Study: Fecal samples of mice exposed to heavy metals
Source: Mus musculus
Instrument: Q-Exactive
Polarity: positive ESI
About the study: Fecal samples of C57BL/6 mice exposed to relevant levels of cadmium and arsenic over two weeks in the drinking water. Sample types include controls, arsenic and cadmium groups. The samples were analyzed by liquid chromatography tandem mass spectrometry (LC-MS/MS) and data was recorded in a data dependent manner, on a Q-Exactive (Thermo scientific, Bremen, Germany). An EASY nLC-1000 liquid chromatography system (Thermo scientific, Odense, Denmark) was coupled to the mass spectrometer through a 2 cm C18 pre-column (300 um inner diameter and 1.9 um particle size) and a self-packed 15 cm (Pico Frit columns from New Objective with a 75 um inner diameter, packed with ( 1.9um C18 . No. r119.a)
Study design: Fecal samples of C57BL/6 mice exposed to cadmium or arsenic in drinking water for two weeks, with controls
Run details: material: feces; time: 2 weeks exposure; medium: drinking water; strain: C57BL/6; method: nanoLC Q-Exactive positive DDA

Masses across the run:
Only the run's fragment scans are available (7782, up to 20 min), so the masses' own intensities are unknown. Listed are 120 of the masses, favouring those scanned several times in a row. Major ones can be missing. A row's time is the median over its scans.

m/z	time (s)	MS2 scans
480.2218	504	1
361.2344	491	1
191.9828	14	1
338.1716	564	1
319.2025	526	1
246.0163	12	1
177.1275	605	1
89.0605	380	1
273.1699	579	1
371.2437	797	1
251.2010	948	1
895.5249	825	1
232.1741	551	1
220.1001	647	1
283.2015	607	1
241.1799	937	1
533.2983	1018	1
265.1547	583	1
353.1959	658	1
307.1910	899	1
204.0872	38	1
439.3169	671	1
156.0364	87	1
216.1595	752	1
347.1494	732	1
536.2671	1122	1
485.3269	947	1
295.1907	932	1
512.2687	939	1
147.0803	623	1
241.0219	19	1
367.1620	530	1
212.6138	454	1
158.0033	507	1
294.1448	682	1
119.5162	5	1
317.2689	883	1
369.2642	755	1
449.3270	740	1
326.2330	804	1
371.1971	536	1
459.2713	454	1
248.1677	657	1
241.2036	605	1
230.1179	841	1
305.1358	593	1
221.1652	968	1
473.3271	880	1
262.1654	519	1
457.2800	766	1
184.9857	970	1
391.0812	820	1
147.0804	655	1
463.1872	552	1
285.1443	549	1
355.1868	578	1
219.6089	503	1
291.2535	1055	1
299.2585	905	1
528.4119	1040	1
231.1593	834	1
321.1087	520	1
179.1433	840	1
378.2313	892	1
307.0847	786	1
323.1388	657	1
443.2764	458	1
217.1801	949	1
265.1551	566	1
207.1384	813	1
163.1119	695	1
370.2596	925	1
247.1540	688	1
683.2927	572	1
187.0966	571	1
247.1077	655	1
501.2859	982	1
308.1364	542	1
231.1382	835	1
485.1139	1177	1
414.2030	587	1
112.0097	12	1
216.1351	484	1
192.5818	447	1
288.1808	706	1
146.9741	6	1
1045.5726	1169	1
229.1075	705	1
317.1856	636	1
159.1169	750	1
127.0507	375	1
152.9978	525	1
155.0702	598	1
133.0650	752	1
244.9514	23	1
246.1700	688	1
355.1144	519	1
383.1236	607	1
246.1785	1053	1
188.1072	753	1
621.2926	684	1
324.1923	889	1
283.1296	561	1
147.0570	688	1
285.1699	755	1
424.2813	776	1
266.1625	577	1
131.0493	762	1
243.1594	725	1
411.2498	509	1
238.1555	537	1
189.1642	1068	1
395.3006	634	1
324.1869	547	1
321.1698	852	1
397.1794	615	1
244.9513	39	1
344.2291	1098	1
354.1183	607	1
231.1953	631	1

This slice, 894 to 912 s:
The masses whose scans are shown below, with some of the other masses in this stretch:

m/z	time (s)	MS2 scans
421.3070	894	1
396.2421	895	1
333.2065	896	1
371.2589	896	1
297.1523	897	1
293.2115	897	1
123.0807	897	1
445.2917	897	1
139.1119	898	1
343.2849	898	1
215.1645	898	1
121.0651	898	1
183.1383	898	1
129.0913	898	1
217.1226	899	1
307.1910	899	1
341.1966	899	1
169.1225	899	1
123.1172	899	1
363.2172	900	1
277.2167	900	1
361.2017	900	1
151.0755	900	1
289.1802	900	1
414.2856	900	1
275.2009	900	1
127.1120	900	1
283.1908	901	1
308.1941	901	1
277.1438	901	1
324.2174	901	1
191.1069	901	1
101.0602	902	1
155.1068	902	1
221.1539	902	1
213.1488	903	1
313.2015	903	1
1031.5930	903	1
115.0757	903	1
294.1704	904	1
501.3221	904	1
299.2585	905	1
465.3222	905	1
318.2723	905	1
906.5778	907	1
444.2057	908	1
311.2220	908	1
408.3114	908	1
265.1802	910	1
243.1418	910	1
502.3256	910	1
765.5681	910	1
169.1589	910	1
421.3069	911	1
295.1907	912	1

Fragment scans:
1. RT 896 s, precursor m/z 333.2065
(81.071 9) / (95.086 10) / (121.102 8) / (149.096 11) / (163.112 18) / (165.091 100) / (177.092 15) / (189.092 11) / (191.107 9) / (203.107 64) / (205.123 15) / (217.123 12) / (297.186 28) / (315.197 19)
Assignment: The ion is C20H29O4+.
Peak assignments:
315.197 C20H27O3+ (H2O lost)
297.186 C20H25O2+ (2 H2O lost)
217.123 C14H17O2+
205.123 C13H17O2+
203.107 C13H15O2+
191.107 C12H15O2+
189.092 C12H13O2+
177.092 C11H13O2+
165.091 C10H13O2+
163.112 C11H15O+
149.096 C10H13O+
121.102 C9H13+
95.086 C7H11+
81.071 C6H9+

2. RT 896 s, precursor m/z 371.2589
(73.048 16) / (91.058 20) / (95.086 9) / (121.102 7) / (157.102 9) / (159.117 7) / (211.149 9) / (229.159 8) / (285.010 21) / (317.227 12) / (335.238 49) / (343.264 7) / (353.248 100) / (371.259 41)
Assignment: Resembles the [M+H-H2O]+ spectrum of Hyodeoxycholic acid (CC(CCC(=O)O)C1CCC2C3CC(O)C4CC(O)CCC4(C)C3CCC12C, m/z 375.2894); the precursor differs by -H4. That gives C24H35O3+. Treat the relationship as a lead only.
Peak assignments:
371.259 C24H35O3+ (precursor)
353.248 C24H33O2+ (H2O lost)
335.238 C24H31O+ (2 H2O lost)
317.227 C24H29+ (3 H2O lost)
229.159 C16H21O+
211.149 C16H19+
159.117 C12H15+
157.102 C12H13+
121.102 C9H13+
95.086 C7H11+

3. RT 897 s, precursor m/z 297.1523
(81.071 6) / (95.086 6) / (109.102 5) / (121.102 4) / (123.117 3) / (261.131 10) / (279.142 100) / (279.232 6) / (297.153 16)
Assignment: Mass differences fit H2O to 279.142, 2 H2O to 261.131. Tentative formulas, best first: C16H25O3S+, score 0.90. Top candidate: [M+H]+ of C16H24O3S. Assuming C16H25O3S+: assigned ions: 279.142 C16H23O2S+, 261.131 C16H21OS+, 109.102 C8H13+, 95.086 C7H11+, 81.071 C6H9+. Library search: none.

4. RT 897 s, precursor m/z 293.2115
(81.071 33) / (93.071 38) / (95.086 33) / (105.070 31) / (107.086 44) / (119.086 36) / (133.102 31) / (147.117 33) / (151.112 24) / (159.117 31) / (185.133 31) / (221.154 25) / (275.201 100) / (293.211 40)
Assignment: The ion is C18H29O3+.
Peak assignments:
293.211 C18H29O3+ (precursor)
275.201 C18H27O2+ (H2O lost)
221.154 C14H21O2+ (C4H8O lost)
159.117 C12H15+
151.112 C10H15O+
147.117 C11H15+
133.102 C10H13+
119.086 C9H11+
107.086 C8H11+
105.070 C8H9+
95.086 C7H11+
93.071 C7H9+
81.071 C6H9+

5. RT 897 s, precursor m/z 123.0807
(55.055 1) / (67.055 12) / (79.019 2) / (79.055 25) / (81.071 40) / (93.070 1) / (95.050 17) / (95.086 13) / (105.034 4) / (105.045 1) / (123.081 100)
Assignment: Likely formula C8H10O ([M+H]+, ion C8H11O+).
Peak assignments:
123.081 C8H11O+ (precursor)
95.086 C7H11+ (CO lost)
95.050 C6H7O+ (C2H4 lost)
81.071 C6H9+ (C2H2O lost)
79.055 C6H7+ (C2H4O lost)
79.019 C5H3O+ (C3H8 lost)
67.055 C5H7+ (C3H4O lost)
Ranked candidates for C8H10O [M+H]+:
4-Ethylphenol, CCc1ccc(O)cc1 0.07
1-Phenylethanol, CC(O)c1ccccc1 0.07
2-Ethylphenol, CCc1ccccc1O 0.04
2-Methylbenzyl alcohol, Cc1ccccc1CO 0.03
other 0.79

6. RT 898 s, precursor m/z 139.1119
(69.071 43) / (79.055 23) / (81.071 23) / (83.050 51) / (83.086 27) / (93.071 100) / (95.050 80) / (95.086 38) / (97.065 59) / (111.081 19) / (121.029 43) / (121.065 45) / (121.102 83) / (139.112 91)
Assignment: The ion is C9H15O+.
Peak assignments:
139.112 C9H15O+ (precursor)
121.102 C9H13+ (H2O lost)
111.081 C7H11O+ (C2H4 lost)
97.065 C6H9O+ (C3H6 lost)
95.086 C7H11+ (C2H4O lost)
95.050 C6H7O+ (C3H8 lost)
93.071 C7H9+ (C2H6O lost)
83.086 C6H11+ (C3H4O lost)
83.050 C5H7O+ (C4H8 lost)
81.071 C6H9+ (C3H6O lost)
79.055 C6H7+ (C3H8O lost)
69.071 C5H9+ (C4H6O lost)

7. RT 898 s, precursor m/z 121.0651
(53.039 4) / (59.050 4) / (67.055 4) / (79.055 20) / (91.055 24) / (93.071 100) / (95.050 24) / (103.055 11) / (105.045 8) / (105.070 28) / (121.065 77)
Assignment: The ion is C8H9O+. Class: Benzene and substituted derivatives.
Peak assignments:
121.065 C8H9O+ (precursor)
103.055 C8H7+ (H2O lost)
95.050 C6H7O+ (C2H2 lost)
93.071 C7H9+ (CO lost)
91.055 C7H7+ (CH2O lost)
79.055 C6H7+ (C2H2O lost)
67.055 C5H7+ (C3H2O lost)

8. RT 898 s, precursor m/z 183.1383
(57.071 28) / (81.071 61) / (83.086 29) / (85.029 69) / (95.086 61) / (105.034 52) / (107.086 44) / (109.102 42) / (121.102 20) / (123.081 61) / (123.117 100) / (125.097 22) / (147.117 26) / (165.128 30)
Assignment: Likely formula C11H18O2 ([M+H]+, ion C11H19O2+).
Peak assignments:
165.128 C11H17O+ (H2O lost)
147.117 C11H15+ (2 H2O lost)
125.097 C8H13O+ (C3H6O lost)
123.117 C9H15+ (C2H4O2 lost)
123.081 C8H11O+ (C3H8O lost)
121.102 C9H13+ (C2H6O2 lost)
109.102 C8H13+ (C3H6O2 lost)
107.086 C8H11+ (C3H8O2 lost)
95.086 C7H11+ (C4H8O2 lost)
85.029 C4H5O2+ (C7H14 lost)
83.086 C6H11+
81.071 C6H9+
57.071 C4H9+

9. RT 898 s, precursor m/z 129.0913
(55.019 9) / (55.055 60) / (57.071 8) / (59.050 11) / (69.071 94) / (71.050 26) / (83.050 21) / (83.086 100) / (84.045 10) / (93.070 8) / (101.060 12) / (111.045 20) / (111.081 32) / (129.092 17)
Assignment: Likely formula C7H12O2 ([M+H]+, ion C7H13O2+).
Peak assignments:
129.092 C7H13O2+ (precursor)
111.081 C7H11O+ (H2O lost)
101.060 C5H9O2+ (C2H4 lost)
93.070 C7H9+ (2 H2O lost)
83.086 C6H11+ (CH2O2 lost)
83.050 C5H7O+ (C2H6O lost)
71.050 C4H7O+ (C3H6O lost)
69.071 C5H9+ (C2H4O2 lost)
59.050 C3H7O+ (C4H6O lost)
57.071 C4H9+ (C3H4O2 lost)
55.055 C4H7+ (C3H6O2 lost)
55.019 C3H3O+ (C4H10O lost)

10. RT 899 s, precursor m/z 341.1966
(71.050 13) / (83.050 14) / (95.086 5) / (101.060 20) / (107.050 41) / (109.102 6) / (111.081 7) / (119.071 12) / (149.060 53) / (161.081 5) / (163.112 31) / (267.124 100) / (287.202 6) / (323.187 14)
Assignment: The ion is C18H29O6+.
Peak assignments:
323.187 C18H27O5+ (H2O lost)
267.124 C14H19O5+ (C4H10O lost)
163.112 C11H15O+
161.081 C7H13O4+
149.060 C9H9O2+
119.071 C5H11O3+
111.081 C7H11O+
109.102 C8H13+
107.050 C7H7O+
101.060 C5H9O2+
95.086 C7H11+
83.050 C5H7O+
71.050 C4H7O+

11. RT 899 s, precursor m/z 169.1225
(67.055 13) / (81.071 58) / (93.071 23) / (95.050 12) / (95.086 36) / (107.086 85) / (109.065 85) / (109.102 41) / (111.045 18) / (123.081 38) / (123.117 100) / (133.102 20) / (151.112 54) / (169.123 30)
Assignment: The ion is C10H17O2+.
Peak assignments:
169.123 C10H17O2+ (precursor)
151.112 C10H15O+ (H2O lost)
133.102 C10H13+ (2 H2O lost)
123.117 C9H15+ (CH2O2 lost)
123.081 C8H11O+ (C2H6O lost)
111.045 C6H7O2+ (C4H10 lost)
109.102 C8H13+ (C2H4O2 lost)
109.065 C7H9O+ (C3H8O lost)
107.086 C8H11+ (C2H6O2 lost)
95.086 C7H11+ (C3H6O2 lost)
95.050 C6H7O+ (C4H10O lost)
93.071 C7H9+ (C3H8O2 lost)
81.071 C6H9+ (C4H8O2 lost)
67.055 C5H7+

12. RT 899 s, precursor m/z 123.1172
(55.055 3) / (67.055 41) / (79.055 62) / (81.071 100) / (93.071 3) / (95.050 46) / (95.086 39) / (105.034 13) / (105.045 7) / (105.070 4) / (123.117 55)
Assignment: The ion is C9H15+.
Peak assignments:
123.117 C9H15+ (precursor)
95.086 C7H11+ (C2H4 lost)
81.071 C6H9+ (C3H6 lost)
79.055 C6H7+ (C3H8 lost)
67.055 C5H7+ (C4H8 lost)

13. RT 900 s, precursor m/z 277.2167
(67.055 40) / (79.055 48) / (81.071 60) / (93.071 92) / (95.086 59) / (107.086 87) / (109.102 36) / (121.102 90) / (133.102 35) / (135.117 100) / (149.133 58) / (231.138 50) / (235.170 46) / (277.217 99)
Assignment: The ion is C18H29O2+.
Peak assignments:
277.217 C18H29O2+ (precursor)
235.170 C15H23O2+ (C3H6 lost)
149.133 C11H17+
135.117 C10H15+
133.102 C10H13+
121.102 C9H13+
109.102 C8H13+
107.086 C8H11+
95.086 C7H11+
93.071 C7H9+
81.071 C6H9+
79.055 C6H7+
67.055 C5H7+

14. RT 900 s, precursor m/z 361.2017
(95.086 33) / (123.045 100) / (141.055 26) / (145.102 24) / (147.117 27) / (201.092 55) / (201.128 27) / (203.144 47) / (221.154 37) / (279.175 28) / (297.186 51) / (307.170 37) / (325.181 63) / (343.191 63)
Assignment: The ion is C21H29O5+.
Peak assignments:
343.191 C21H27O4+ (H2O lost)
325.181 C21H25O3+ (2 H2O lost)
307.170 C21H23O2+ (3 H2O lost)
297.186 C20H25O2+ (CH2O2 + H2O lost)
279.175 C20H23O+
221.154 C14H21O2+
203.144 C14H19O+
201.128 C14H17O+
201.092 C13H13O2+
147.117 C11H15+
145.102 C11H13+
141.055 C7H9O3+
123.045 C7H7O2+
95.086 C7H11+

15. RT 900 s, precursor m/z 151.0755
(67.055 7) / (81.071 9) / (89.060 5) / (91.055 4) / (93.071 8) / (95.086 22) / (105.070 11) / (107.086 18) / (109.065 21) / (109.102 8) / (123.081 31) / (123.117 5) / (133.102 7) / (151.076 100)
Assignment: The ion is C9H11O2+.
Peak assignments:
151.076 C9H11O2+ (precursor)
123.081 C8H11O+ (CO lost)
109.065 C7H9O+ (C2H2O lost)
107.086 C8H11+ (CO2 lost)
105.070 C8H9+ (CH2O2 lost)
95.086 C7H11+ (C2O2 lost)
93.071 C7H9+ (C2H2O2 lost)
91.055 C7H7+ (C2H4O2 lost)
81.071 C6H9+ (C3H2O2 lost)
67.055 C5H7+ (C4H4O2 lost)

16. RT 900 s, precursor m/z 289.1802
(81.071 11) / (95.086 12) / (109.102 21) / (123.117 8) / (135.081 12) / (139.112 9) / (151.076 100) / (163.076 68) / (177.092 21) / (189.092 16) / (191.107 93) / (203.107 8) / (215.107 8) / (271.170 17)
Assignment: The ion is C18H25O3+.
Peak assignments:
271.170 C18H23O2+ (H2O lost)
215.107 C14H15O2+ (C4H10O lost)
203.107 C13H15O2+ (C5H10O lost)
191.107 C12H15O2+ (C6H10O lost)
189.092 C12H13O2+
177.092 C11H13O2+
163.076 C10H11O2+
151.076 C9H11O2+
139.112 C9H15O+
135.081 C9H11O+
123.117 C9H15+
109.102 C8H13+
95.086 C7H11+
81.071 C6H9+

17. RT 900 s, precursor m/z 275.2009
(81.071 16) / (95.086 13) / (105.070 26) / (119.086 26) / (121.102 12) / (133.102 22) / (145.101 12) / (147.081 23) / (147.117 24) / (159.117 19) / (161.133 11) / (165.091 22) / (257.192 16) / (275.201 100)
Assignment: The ion is C18H27O2+.
Peak assignments:
275.201 C18H27O2+ (precursor)
257.192 C18H25O+ (H2O lost)
165.091 C10H13O2+
161.133 C12H17+
159.117 C12H15+
147.117 C11H15+
147.081 C10H11O+
145.101 C11H13+
133.102 C10H13+
121.102 C9H13+
119.086 C9H11+
105.070 C8H9+
95.086 C7H11+
81.071 C6H9+

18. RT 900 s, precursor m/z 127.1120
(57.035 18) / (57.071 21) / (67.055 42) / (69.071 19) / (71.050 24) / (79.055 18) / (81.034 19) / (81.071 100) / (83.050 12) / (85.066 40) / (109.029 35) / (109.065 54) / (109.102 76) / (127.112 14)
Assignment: Likely formula C8H14O ([M+H]+, ion C8H15O+).
Peak assignments:
127.112 C8H15O+ (precursor)
109.102 C8H13+ (H2O lost)
85.066 C5H9O+ (C3H6 lost)
83.050 C5H7O+ (C3H8 lost)
81.071 C6H9+ (C2H6O lost)
79.055 C6H7+
71.050 C4H7O+ (C4H8 lost)
69.071 C5H9+ (C3H6O lost)
67.055 C5H7+ (C3H8O lost)
57.071 C4H9+ (C4H6O lost)
57.035 C3H5O+ (C5H10 lost)

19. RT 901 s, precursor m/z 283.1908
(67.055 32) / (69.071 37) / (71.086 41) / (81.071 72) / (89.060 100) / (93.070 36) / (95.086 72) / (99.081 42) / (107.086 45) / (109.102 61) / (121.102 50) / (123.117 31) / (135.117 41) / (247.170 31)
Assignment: Likely formula C16H26O4 ([M+H]+, ion C16H27O4+).
Peak assignments:
247.170 C16H23O2+ (2 H2O lost)
135.117 C10H15+
123.117 C9H15+
121.102 C9H13+
109.102 C8H13+
107.086 C8H11+
99.081 C6H11O+
95.086 C7H11+
93.070 C7H9+
81.071 C6H9+
71.086 C5H11+
69.071 C5H9+
67.055 C5H7+

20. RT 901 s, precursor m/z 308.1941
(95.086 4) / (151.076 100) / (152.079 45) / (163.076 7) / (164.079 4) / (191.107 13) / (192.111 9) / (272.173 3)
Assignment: Likely formula C18H26O4 ([M+H]+, ion C18H27O4+). The selected precursor is its M+1 isotope peak.

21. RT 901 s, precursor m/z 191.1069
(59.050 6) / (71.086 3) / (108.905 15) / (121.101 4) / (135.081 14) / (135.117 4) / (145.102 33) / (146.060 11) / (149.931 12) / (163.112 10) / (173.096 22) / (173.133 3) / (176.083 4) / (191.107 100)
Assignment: The ion is C12H15O2+.
Peak assignments:
191.107 C12H15O2+ (precursor)
176.083 C11H12O2+•
173.096 C12H13O+ (H2O lost)
163.112 C11H15O+ (CO lost)
145.102 C11H13+ (CH2O2 lost)
135.117 C10H15+ (C2O2 lost)
135.081 C9H11O+ (C3H4O lost)
121.101 C9H13+ (C3H2O2 lost)
71.086 C5H11+
59.050 C3H7O+

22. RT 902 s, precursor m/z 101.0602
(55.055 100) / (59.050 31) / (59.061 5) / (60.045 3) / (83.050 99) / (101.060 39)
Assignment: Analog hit: adipic acid | O=C(O)CCCCC(=O)O | [M+H-H2O]+ | delta -27.9949 | -CO. That gives C5H9O2+. Treat the relationship as a lead only.
Peak assignments:
101.060 C5H9O2+ (precursor)
83.050 C5H7O+ (H2O lost)
59.050 C3H7O+ (C2H2O lost)
55.055 C4H7+ (CH2O2 lost)

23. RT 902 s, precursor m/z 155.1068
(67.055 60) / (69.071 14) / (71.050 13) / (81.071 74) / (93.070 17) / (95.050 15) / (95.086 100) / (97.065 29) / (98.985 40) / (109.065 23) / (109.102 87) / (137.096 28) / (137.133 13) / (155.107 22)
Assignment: Likely formula C9H14O2 ([M+H]+, ion C9H15O2+).
Peak assignments:
155.107 C9H15O2+ (precursor)
137.096 C9H13O+ (H2O lost)
109.102 C8H13+ (CH2O2 lost)
109.065 C7H9O+ (C2H6O lost)
97.065 C6H9O+ (C3H6O lost)
95.086 C7H11+ (C2H4O2 lost)
95.050 C6H7O+ (C3H8O lost)
93.070 C7H9+ (C2H6O2 lost)
81.071 C6H9+ (C3H6O2 lost)
71.050 C4H7O+ (C5H8O lost)
69.071 C5H9+ (C4H6O2 lost)
67.055 C5H7+ (C4H8O2 lost)
Ranked candidates for C9H14O2 [M+H]+:
5-pent-1-enyloxolan-2-one, CCCC=CC1CCC(=O)O1 0.21
other 0.79

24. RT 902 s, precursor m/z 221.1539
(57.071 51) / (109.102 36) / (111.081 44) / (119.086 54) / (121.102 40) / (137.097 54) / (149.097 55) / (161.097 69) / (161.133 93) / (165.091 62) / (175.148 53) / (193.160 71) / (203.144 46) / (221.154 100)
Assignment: The ion is C14H21O2+.
Peak assignments:
221.154 C14H21O2+ (precursor)
203.144 C14H19O+ (H2O lost)
193.160 C13H21O+ (CO lost)
175.148 C13H19+ (CH2O2 lost)
165.091 C10H13O2+ (C4H8 lost)
161.133 C12H17+ (C2H4O2 lost)
161.097 C11H13O+ (C3H8O lost)
149.097 C10H13O+ (C4H8O lost)
137.097 C9H13O+ (C5H8O lost)
121.102 C9H13+
119.086 C9H11+
111.081 C7H11O+
109.102 C8H13+
57.071 C4H9+

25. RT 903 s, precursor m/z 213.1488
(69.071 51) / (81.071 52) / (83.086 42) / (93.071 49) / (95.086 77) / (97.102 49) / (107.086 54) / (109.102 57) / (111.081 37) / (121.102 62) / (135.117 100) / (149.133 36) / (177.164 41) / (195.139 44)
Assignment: The ion is C12H21O3+.
Peak assignments:
195.139 C12H19O2+ (H2O lost)
149.133 C11H17+ (CH2O2 + H2O lost)
135.117 C10H15+ (C2H6O3 lost)
121.102 C9H13+ (C3H8O3 lost)
111.081 C7H11O+
109.102 C8H13+
107.086 C8H11+
97.102 C7H13+
95.086 C7H11+
93.071 C7H9+
83.086 C6H11+
81.071 C6H9+
69.071 C5H9+

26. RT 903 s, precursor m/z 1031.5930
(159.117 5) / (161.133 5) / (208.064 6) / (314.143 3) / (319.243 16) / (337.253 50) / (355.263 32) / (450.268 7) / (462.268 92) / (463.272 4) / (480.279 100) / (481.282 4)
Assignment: The ion is C52H91N2O14S2+.
Peak assignments:
450.268 C25H40NO4S+
355.263 C24H35O2+
208.064 C7H14NO4S+
161.133 C12H17+
159.117 C12H15+

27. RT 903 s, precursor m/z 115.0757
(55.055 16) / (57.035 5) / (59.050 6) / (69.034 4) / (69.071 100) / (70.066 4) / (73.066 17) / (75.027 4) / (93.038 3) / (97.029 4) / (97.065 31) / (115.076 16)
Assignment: Likely formula C6H10O2 ([M+H]+, ion C6H11O2+).
Peak assignments:
115.076 C6H11O2+ (precursor)
97.065 C6H9O+ (H2O lost)
73.066 C4H9O+ (C2H2O lost)
69.071 C5H9+ (CH2O2 lost)
59.050 C3H7O+ (C3H4O lost)
57.035 C3H5O+ (C3H6O lost)
55.055 C4H7+ (C2H4O2 lost)

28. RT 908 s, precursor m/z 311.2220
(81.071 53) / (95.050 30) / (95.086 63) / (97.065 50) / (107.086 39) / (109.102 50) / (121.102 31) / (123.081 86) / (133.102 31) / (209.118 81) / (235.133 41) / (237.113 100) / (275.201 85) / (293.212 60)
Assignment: The ion is C18H31O4+.
Peak assignments:
293.212 C18H29O3+ (H2O lost)
275.201 C18H27O2+ (2 H2O lost)
209.118 C12H17O3+
133.102 C10H13+
123.081 C8H11O+
121.102 C9H13+
109.102 C8H13+
107.086 C8H11+
97.065 C6H9O+
95.086 C7H11+
95.050 C6H7O+
81.071 C6H9+

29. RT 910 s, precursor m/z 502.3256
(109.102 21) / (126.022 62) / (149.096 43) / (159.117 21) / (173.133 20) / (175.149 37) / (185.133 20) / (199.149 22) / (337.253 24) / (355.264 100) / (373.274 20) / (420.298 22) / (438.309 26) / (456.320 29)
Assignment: Mass differences fit CH2O2 + H2O to 438.309. Small ions: 173.133 C13H17+, 159.117 C12H15+, 109.102 C8H13+. No confident formula. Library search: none.

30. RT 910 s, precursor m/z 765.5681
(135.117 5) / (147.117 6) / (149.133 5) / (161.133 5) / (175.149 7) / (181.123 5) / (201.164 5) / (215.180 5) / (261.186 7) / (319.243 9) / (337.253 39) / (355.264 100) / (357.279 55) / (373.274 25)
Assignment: Small ions: 161.133 C12H17+, 147.117 C11H15+, 135.117 C10H15+. No confident formula. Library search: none.

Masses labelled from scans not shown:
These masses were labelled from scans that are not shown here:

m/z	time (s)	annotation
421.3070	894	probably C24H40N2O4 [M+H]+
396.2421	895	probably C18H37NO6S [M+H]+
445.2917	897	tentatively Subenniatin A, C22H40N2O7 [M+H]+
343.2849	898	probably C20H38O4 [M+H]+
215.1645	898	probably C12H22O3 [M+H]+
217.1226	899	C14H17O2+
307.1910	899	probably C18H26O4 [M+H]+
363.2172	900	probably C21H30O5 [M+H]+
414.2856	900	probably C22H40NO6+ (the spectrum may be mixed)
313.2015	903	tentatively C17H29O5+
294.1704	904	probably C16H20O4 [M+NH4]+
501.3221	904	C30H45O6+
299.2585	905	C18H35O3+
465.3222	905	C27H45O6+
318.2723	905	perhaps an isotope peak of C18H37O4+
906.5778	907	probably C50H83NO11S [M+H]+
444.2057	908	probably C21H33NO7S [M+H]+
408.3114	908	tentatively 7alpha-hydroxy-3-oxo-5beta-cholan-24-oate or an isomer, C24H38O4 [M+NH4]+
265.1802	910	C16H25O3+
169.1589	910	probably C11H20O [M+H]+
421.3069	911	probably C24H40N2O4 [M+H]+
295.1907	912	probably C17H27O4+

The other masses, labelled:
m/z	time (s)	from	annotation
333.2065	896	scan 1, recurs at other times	C20H29O4+ (perhaps background, or a peak's tail)
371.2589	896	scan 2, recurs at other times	C24H35O3+ (perhaps background, or a peak's tail)
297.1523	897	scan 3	unassigned
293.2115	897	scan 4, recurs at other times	C18H29O3+ (perhaps background, or a peak's tail)
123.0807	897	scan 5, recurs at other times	probably C8H10O [M+H]+ (perhaps background, or a peak's tail)
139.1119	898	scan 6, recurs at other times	C9H15O+ (perhaps background, or a peak's tail)
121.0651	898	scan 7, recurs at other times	C8H9O+ (perhaps background, or a peak's tail)
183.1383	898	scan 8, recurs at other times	probably C11H18O2 [M+H]+ (perhaps background, or a peak's tail)
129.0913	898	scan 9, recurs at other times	probably C7H12O2 [M+H]+ (perhaps background, or a peak's tail)
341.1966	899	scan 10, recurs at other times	C18H29O6+ (perhaps background, or a peak's tail)
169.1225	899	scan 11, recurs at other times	C10H17O2+ (perhaps background, or a peak's tail)
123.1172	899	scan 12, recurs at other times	C9H15+ (perhaps background, or a peak's tail)
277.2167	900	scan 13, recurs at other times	C18H29O2+ (perhaps background, or a peak's tail)
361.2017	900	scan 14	C21H29O5+
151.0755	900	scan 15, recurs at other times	C9H11O2+ (perhaps background, or a peak's tail)
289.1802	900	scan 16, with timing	probably [M+H-H2O]+ of the molecule that gives 307.1910 (C18H26O4)
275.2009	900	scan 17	C18H27O2+
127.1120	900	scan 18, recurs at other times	probably C8H14O [M+H]+ (perhaps background, or a peak's tail)
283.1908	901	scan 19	probably C16H26O4 [M+H]+
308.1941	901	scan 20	perhaps an isotope peak of C18H27O4+
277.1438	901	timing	probably [M+H]+ of the molecule that gives 294.1704 (C16H20O4)
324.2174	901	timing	probably [M+NH4]+ of the molecule that gives 307.1910 (C18H26O4)
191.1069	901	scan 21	C12H15O2+
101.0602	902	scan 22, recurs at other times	C5H9O2+ (perhaps background, or a peak's tail)
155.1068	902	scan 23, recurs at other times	probably C9H14O2 [M+H]+ (perhaps background, or a peak's tail)
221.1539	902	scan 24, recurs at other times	C14H21O2+ (perhaps background, or a peak's tail)
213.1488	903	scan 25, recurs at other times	C12H21O3+ (perhaps background, or a peak's tail)
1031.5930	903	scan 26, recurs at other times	C52H91N2O14S2+ (perhaps background, or a peak's tail)
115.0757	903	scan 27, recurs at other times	probably C6H10O2 [M+H]+ (perhaps background, or a peak's tail)
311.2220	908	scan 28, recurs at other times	C18H31O4+ (perhaps background, or a peak's tail)
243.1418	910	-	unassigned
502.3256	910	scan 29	unassigned
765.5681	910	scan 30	unassigned

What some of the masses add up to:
- At 899 s, 3 masses probably come from one molecule, C18H26O4: 307.1910 [M+H]+, 324.2174 [M+NH4]+ and 289.1802 [M+H-H2O]+.
- At 904 s, 2 masses probably come from one molecule, C16H20O4: 294.1704 [M+NH4]+ and 277.1438 [M+H]+.